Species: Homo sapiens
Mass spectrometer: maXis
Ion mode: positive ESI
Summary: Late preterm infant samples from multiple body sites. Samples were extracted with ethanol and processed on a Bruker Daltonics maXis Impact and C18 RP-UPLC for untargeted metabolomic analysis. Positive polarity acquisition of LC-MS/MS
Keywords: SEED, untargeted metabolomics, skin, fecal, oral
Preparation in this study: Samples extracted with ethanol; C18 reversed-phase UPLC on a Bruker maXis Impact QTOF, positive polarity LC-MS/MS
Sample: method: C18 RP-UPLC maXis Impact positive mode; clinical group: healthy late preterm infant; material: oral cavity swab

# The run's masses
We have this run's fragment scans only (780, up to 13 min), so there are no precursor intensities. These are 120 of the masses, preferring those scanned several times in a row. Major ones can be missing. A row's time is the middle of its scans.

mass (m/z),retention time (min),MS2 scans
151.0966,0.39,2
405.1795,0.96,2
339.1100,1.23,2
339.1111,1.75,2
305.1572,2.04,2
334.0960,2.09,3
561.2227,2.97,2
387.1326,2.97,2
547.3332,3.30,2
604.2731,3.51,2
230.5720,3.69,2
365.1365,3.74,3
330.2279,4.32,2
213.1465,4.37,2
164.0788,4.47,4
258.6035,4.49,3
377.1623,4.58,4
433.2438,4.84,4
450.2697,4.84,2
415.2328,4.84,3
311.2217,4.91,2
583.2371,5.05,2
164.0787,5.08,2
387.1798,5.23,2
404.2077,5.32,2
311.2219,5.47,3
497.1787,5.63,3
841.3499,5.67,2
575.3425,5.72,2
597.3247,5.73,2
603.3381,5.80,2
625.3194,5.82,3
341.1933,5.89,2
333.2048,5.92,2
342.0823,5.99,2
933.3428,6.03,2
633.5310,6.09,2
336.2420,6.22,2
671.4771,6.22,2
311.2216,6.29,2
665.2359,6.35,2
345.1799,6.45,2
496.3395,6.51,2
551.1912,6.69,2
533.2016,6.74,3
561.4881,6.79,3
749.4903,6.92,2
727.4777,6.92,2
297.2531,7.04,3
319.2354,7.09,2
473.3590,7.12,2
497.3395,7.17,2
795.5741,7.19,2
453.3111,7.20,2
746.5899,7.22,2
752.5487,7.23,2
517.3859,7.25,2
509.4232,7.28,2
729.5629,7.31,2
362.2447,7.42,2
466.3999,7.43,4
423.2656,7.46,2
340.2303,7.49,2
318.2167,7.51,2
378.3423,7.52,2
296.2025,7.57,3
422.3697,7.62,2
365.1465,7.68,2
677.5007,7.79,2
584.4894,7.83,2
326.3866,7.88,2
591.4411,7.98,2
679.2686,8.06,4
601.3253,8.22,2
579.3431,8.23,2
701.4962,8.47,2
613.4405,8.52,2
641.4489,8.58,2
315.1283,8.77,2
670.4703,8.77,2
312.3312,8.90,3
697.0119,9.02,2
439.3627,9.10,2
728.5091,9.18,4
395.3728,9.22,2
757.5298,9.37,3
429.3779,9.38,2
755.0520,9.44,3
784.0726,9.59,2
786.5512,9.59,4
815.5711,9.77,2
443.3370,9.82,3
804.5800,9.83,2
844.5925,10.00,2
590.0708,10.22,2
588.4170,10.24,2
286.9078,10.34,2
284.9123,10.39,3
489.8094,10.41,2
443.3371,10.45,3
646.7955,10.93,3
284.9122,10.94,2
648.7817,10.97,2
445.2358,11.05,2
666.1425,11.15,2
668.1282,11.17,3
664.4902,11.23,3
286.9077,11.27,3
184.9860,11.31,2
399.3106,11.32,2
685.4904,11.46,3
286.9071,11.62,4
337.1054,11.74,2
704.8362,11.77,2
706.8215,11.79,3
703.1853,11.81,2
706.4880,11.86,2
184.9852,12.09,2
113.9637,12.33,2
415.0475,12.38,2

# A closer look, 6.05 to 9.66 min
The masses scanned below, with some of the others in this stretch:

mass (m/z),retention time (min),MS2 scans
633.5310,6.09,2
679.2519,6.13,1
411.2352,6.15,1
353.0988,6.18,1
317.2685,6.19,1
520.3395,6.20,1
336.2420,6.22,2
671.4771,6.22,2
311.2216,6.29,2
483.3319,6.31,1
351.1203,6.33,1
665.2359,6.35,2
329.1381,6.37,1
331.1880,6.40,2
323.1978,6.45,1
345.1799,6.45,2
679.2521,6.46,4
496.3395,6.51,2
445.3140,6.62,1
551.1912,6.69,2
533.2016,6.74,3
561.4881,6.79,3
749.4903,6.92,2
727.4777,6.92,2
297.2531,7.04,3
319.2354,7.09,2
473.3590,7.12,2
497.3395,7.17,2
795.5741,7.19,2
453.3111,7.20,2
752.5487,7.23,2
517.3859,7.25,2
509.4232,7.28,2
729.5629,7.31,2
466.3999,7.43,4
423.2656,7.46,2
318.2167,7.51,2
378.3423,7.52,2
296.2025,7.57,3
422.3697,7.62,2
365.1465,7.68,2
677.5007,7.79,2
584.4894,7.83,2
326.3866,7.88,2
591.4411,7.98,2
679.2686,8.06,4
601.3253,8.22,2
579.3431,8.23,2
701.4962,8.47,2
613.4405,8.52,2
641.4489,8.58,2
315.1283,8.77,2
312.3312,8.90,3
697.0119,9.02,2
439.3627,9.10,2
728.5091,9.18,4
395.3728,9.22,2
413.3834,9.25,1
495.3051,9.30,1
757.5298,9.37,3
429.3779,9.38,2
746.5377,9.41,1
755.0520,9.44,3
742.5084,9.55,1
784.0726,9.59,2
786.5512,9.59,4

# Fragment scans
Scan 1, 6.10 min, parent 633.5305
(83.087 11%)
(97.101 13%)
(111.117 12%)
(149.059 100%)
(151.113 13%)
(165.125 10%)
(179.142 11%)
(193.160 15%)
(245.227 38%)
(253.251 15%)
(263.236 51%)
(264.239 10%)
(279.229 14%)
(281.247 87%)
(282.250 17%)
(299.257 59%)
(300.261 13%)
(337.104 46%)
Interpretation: Ion formula probably C36H73O8+. A better scan would help confirm this.
Assigned peaks: 299.257 = C18H35O3+ | 281.247 = C18H33O2+ | 279.229 = C18H31O2+ | 263.236 = C18H31O+ | 253.251 = C17H33O+ | 245.227 = C18H29+ | 193.160 = C13H21O+ | 179.142 = C12H19O+ | 151.113 = C10H15O+ | 149.059 = C9H9O2+ | 111.117 = C8H15+ | 97.101 = C7H13+ | 83.087 = C6H11+

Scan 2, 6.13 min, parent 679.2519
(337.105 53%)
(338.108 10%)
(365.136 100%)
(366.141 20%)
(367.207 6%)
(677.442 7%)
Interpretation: Candidate ion formulas, none certain: C40H39O10+ 0.13. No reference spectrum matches.

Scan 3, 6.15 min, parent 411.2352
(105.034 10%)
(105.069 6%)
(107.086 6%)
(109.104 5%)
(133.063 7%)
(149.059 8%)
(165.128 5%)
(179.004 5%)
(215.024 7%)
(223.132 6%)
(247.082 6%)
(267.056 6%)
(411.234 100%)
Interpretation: Ion formula probably C20H36NaO7+.
Assigned peaks: 411.234 = precursor | 165.128 = C11H17O+ | 107.086 = C8H11+ | 105.034 = C7H5O+

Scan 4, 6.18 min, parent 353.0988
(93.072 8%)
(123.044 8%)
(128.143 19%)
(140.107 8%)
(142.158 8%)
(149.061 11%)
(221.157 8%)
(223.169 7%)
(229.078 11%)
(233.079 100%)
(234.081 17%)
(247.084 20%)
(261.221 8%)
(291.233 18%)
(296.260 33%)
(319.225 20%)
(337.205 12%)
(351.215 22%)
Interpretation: Ion formula probably C18H18NaO6+. Much of the strong signal is not assigned to this ion.

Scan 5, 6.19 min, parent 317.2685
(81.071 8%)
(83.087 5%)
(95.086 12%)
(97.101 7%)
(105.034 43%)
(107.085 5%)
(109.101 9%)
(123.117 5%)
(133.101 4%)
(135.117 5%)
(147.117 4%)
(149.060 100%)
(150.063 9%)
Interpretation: C18H37O4+; most likely C18H36O4 as [M+H]+. No structure assigned.

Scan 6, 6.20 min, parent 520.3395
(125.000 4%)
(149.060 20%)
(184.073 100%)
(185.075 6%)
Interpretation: Probably LPC 18:2, C26H50NO7P, as [M+H]+.
Assigned peaks: 184.073 = C5H15NO4P+ | 149.060 = C9H9O2+ | 125.000 = C2H6O4P+

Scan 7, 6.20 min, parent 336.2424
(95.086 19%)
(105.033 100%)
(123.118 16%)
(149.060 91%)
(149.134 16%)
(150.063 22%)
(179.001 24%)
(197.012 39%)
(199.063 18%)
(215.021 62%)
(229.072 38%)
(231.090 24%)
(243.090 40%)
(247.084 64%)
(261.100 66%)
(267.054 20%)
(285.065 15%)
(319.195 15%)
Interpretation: Likely calcium adduct ion: CaC15H38NO4+.

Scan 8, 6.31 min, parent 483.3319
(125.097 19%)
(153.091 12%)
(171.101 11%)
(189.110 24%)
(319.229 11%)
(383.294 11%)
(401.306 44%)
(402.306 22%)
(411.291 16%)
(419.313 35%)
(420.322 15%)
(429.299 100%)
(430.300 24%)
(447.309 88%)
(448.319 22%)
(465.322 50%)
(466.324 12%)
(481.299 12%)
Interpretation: C27H47O7+; most likely C27H46O7 as [M+H]+. No structure assigned.
Assigned peaks: 465.322 = C27H45O6+ loss of H2O | 447.309 = C27H43O5+ loss of 2 H2O | 429.299 = C27H41O4+ loss of 3 H2O | 419.313 = C26H43O4+ loss of CH2O2 + H2O | 411.291 = C27H39O3+ | 401.306 = C26H41O3+ | 383.294 = C26H39O2+ | 319.229 = C20H31O3+ | 189.110 = C9H17O4+ | 171.101 = C9H15O3+ | 153.091 = C9H13O2+ | 125.097 = C8H13O+

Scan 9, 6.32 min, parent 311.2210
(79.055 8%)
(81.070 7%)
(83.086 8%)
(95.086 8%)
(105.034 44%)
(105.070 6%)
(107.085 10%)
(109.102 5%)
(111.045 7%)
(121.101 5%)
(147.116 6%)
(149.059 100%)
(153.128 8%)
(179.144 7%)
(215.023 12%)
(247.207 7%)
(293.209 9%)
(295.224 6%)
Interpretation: Ion formula probably C18H31O4+.
Assigned peaks: 293.209 = C18H29O3+ loss of H2O | 247.207 = C17H27O+ loss of CH2O2 + H2O | 179.144 = C12H19O+ | 153.128 = C10H17O+ | 149.059 = C9H9O2+ | 147.116 = C11H15+ | 121.101 = C9H13+ | 111.045 = C6H7O2+ | 109.102 = C8H13+ | 107.085 = C8H11+ | 105.070 = C8H9+ | 105.034 = C7H5O+ | 95.086 = C7H11+ | 83.086 = C6H11+ | 81.070 = C6H9+ | 79.055 = C6H7+

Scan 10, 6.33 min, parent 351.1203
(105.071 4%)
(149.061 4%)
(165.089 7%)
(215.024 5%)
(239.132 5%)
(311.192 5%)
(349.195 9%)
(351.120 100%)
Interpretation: Ion formula C21H19O5+; adduct and structure open. A better scan would help confirm this.

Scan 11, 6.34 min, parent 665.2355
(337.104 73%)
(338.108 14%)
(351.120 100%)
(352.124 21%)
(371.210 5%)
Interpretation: Candidate ion formulas, none certain: C32H42O13P+ 0.17. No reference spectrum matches.

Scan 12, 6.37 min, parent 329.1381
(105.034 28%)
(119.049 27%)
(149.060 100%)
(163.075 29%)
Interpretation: [M+H]+ of C19H20O5; best candidate, uncertain: 2-(2-benzoyloxyethoxy)ethyl 4-methylbenzoate, Cc1ccc(C(=O)OCCOCCOC(=O)c2ccccc2)cc1.
Assigned peaks: 163.075 = C10H11O2+ | 149.060 = C9H9O2+ | 119.049 = C8H7O+ | 105.034 = C7H5O+
Structure candidates for C19H20O5 [M+H]+, most likely first: 60% 2-(2-benzoyloxyethoxy)ethyl 4-methylbenzoate, Cc1ccc(C(=O)OCCOCCOC(=O)c2ccccc2)cc1 | 40% none of these

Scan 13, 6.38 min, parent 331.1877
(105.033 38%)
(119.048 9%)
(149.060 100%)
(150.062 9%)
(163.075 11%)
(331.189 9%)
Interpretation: [M+Na]+ of C18H28O4; best candidate, uncertain: 2-(2-heptoxyethoxy)ethyl benzoate, CCCCCCCOCCOCCOC(=O)c1ccccc1. A better scan would help confirm this.
Assigned peaks: 331.189 = precursor | 149.060 = C9H9O2+ | 105.033 = C7H5O+
Structure candidates for C18H28O4 [M+Na]+, most likely first: 53% 2-(2-heptoxyethoxy)ethyl benzoate, CCCCCCCOCCOCCOC(=O)c1ccccc1 | 47% none of these

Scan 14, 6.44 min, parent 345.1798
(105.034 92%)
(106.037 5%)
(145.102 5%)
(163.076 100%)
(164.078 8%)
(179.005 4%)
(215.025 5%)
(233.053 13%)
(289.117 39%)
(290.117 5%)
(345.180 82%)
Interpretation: C15H31NaO5P+; most likely C15H31O5P as [M+Na]+. No structure assigned. Likely class: Organic phosphonic acids and derivatives. A better scan would help confirm this.
Assigned peaks: 345.180 = precursor | 289.117 = C11H23NaO5P+ loss of C4H8 | 233.053 = C7H15NaO5P+ | 163.076 = C10H11O2+ | 145.102 = C11H13+ | 105.034 = C7H5O+
Structure candidates for C15H31O5P [M+Na]+, most likely first: 33% butyl 3-dibutoxyphosphorylpropanoate, CCCCOC(=O)CCP(=O)(OCCCC)OCCCC | 5% butyl 2-dibutoxyphosphorylpropanoate, CCCCOC(=O)C(C)P(=O)(OCCCC)OCCCC | 62% none of these

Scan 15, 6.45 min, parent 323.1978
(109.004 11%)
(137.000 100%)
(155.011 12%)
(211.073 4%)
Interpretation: Elutes with scan 14, and together they fit one molecule, C15H31O5P, as [M+Na]+ there and [M+H]+ here. Likely butyl 3-dibutoxyphosphorylpropanoate, CCCCOC(=O)CCP(=O)(OCCCC)OCCCC (C15H31O5P, [M+H]+).
Assigned peaks: 211.073 = C7H16O5P+ | 137.000 = C3H6O4P+ | 109.004 = C2H6O3P+
Structure candidates for C15H31O5P [M+H]+, most likely first: 72% butyl 3-dibutoxyphosphorylpropanoate, CCCCOC(=O)CCP(=O)(OCCCC)OCCCC | 28% none of these

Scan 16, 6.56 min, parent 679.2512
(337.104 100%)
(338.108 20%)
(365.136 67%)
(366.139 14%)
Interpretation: C38H40NaO10+; most likely C19H20O5 as [2M+Na]+. No structure assigned. Another ion of the same compound would help confirm this.

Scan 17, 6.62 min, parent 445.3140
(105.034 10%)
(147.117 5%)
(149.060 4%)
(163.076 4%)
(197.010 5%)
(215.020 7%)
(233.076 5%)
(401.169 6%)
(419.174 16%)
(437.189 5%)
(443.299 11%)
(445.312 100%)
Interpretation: Ion formula probably C22H46NaO7+. Another ion of the same compound would help confirm this.

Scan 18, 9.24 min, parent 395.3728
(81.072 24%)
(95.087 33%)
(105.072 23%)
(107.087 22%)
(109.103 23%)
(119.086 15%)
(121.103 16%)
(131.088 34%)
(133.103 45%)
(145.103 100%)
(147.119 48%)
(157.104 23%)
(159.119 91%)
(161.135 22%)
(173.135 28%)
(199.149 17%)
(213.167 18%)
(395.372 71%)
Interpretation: Ion formula probably C29H47+. A better scan would help confirm this.
Assigned peaks: 395.372 = precursor | 213.167 = C16H21+ | 199.149 = C15H19+ | 173.135 = C13H17+ | 145.103 = C11H13+ | 133.103 = C10H13+ | 121.103 = C9H13+ | 119.086 = C9H11+ | 109.103 = C8H13+ | 107.087 = C8H11+ | 105.072 = C8H9+ | 95.087 = C7H11+
Structure candidates, most likely first: 13% Ikshusterol, CCC(CCC(C)C1CCC2C3C(O)C=C4CC(O)CCC4(C)C3CCC12C)C(C)C as [M+H-2H2O]+ | 3% Stigmast-4-ene-3,6-diol, CCC(CCC(C)C1CCC2C3CC(O)C4=CC(O)CCC4(C)C3CCC12C)C(C)C as [M+H-2H2O]+ | 3% CCC(CCC(C)C1CCC2C3C=CC4=CC=CCC4(C)C3CCC12C)C(C)C as [M+H]+ | 81% none of these

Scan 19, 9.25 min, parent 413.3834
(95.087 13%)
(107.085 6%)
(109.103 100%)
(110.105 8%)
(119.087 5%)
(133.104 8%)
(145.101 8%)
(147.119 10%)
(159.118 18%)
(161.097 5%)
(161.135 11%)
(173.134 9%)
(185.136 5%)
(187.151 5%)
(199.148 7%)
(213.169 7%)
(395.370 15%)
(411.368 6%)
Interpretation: Ion formula C29H49O+; adduct and structure open. A better scan would help confirm this.
Assigned peaks: 395.370 = C29H47+ loss of H2O | 199.148 = C15H19+ | 173.134 = C13H17+ | 161.097 = C11H13O+ | 159.118 = C12H15+ | 145.101 = C11H13+ | 119.087 = C9H11+ | 109.103 = C8H13+ | 107.085 = C8H11+ | 95.087 = C7H11+

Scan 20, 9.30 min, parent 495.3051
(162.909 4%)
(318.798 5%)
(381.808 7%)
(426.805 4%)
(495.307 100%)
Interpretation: Ion formula C29H45NaO3P+; adduct and structure open. Another ion of the same compound would help confirm this.

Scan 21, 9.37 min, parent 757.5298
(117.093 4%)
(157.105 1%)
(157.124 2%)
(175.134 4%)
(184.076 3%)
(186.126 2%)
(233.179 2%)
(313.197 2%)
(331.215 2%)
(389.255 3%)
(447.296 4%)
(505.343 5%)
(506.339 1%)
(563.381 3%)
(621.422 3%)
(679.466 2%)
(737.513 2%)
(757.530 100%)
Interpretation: Ion formula probably C42H75N2NaO6P+. Another ion of the same compound would help confirm this.
Assigned peaks: 757.530 = precursor | 184.076 = C12H10NO+ | 157.124 = C9H17O2+ | 117.093 = C6H13O2+

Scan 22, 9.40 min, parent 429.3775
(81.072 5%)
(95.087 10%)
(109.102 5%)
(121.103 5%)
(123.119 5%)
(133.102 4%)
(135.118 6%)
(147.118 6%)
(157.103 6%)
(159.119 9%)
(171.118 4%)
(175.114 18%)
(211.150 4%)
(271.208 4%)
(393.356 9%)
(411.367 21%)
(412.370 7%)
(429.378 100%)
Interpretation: Tentatively CCC(CCC(C)C1CCC2C3C(=O)C=C4CC(O)CCC4(C)C3CCC12C)C(C)C or a related isomer (C29H48O2, [M+H]+). Likely class: Steroids and steroid derivatives.
Assigned peaks: 429.378 = precursor | 411.367 = C29H47O+ loss of H2O | 393.356 = C29H45+ loss of 2 H2O | 271.208 = C19H27O+ | 211.150 = C16H19+ | 175.114 = C12H15O+ | 171.118 = C13H15+ | 157.103 = C12H13+ | 147.118 = C11H15+ | 135.118 = C10H15+ | 133.102 = C10H13+ | 123.119 = C9H15+ | 121.103 = C9H13+ | 109.102 = C8H13+ | 95.087 = C7H11+ | 81.072 = C6H9+
Structure candidates for C29H48O2 [M+H]+, most likely first: 35% CCC(CCC(C)C1CCC2C3C(=O)C=C4CC(O)CCC4(C)C3CCC12C)C(C)C | 7% CCC(CCC(C)C1CCC2C3C(C=O)=C4CC(O)CCC4(C)C3CCC12C)C(C)C | 5% Stigmastane-3,6-dione, CCC(CCC(C)C1CCC2C3CC(=O)C4CC(=O)CCC4(C)C3CCC12C)C(C)C | 53% none of these

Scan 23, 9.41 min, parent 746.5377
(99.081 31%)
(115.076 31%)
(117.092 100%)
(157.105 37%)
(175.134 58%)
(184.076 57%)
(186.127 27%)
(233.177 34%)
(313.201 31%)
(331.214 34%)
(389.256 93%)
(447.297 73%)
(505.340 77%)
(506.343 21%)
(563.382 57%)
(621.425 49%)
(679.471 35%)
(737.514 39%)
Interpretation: Candidate ion formulas, none certain: C40H76NO11+ 0.09. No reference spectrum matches.

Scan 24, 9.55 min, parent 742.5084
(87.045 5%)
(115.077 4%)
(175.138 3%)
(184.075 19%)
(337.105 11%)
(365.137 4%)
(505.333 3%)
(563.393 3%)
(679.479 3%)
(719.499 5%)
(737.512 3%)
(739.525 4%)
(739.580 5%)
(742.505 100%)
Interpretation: Fragments with one fitting formula: 115.077 C6H11O2+, 87.045 C4H7O2+. Candidate ion formulas, none certain: C47H68NO6+ 0.13. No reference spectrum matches.

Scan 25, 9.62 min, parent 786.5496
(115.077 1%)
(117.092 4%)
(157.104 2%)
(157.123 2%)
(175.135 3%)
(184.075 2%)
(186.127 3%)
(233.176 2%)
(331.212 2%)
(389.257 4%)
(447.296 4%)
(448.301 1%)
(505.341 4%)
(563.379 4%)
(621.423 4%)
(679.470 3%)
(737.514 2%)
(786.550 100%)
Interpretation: Probably PC O-36:6, C44H78NO7P, as [M+Na]+. Another ion of the same compound would help confirm this.
Assigned peaks: 786.550 = precursor | 233.176 = C12H25O4+ | 157.123 = C9H17O2+ | 117.092 = C6H13O2+ | 115.077 = C6H11O2+

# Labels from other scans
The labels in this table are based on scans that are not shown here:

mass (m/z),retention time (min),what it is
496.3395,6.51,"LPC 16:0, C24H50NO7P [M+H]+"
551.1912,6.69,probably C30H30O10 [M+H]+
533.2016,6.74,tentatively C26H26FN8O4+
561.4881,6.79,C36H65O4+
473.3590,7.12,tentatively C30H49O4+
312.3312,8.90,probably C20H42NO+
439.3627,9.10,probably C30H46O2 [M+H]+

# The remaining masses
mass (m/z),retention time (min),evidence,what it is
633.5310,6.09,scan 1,tentatively C36H73O8+
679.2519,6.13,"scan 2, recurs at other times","unknown (perhaps background, or a peak's tail)"
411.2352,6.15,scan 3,tentatively C20H36NaO7+
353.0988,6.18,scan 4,tentatively C18H18NaO6+ (the spectrum may be mixed)
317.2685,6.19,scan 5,probably C18H36O4 [M+H]+
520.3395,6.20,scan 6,"likely LPC 18:2, C26H50NO7P [M+H]+"
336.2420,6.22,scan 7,probably a calcium adduct ion
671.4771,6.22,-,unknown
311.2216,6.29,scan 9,tentatively C18H31O4+
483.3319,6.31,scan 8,probably C27H46O7 [M+H]+
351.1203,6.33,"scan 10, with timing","probably C21H19O5+, though it may just be [M+Na]+ of the molecule that gives 329.1381 (tentatively 2-(2-benzoyloxyethoxy)ethyl 4-methylbenzoate), usually a lab contaminant"
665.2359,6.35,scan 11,unknown
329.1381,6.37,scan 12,"tentatively 2-(2-benzoyloxyethoxy)ethyl 4-methylbenzoate, C19H20O5 [M+H]+, usually a lab contaminant"
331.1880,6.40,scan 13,"tentatively 2-(2-heptoxyethoxy)ethyl benzoate, C18H28O4 [M+Na]+, usually a lab contaminant"
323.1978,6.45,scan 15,"likely butyl 3-dibutoxyphosphorylpropanoate, C15H31O5P [M+H]+, usually a lab contaminant"
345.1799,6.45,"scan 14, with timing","probably [M+Na]+ of the molecule that gives 323.1978 (likely butyl 3-dibutoxyphosphorylpropanoate), usually a lab contaminant"
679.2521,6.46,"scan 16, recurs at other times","probably C19H20O5 [2M+Na]+ (perhaps background, or a peak's tail)"
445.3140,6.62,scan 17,tentatively C22H46NaO7+
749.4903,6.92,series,"likely an ethoxylated polymer, one of a series with steps of C2H4O"
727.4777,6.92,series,"likely an ethoxylated polymer, one of a series with steps of C2H4O"
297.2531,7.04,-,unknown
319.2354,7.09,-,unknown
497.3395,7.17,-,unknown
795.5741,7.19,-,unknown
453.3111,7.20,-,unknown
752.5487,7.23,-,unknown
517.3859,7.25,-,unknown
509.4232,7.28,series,"likely an ethoxylated polymer, one of a series with steps of C2H4O"
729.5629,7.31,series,"likely an ethoxylated polymer, one of a series with steps of C2H4O"
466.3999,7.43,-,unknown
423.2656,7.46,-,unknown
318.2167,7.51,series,"likely an ethoxylated polymer, one of a series with steps of C2H4O"
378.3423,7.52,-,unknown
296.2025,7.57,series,"likely an ethoxylated polymer, one of a series with steps of C2H4O"
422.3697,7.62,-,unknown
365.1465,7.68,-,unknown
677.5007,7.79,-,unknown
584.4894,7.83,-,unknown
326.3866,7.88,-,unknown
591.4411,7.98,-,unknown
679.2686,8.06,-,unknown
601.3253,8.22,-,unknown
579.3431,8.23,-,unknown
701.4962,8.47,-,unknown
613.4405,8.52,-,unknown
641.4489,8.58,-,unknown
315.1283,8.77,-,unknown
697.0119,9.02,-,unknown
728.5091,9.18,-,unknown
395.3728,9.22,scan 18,tentatively C29H47+
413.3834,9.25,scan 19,probably C29H49O+
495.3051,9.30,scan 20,probably C29H45NaO3P+
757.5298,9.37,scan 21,tentatively C42H75N2NaO6P+
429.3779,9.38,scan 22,"tentatively CCC(CCC(C)C1CCC2C3C(=O)C=C4CC(O)CCC4(C)C3CCC12C)C(C)C or an isomer, C29H48O2 [M+H]+"
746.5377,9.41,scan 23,unknown
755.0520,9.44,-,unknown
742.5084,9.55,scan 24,unknown
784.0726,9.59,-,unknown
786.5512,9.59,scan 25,"likely PC O-36:6, C44H78NO7P [M+Na]+"

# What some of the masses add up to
- At 6.45 min, 2 masses probably come from one molecule, likely butyl 3-dibutoxyphosphorylpropanoate (C15H31O5P), usually a lab contaminant: 323.1978 [M+H]+ and 345.1799 [M+Na]+.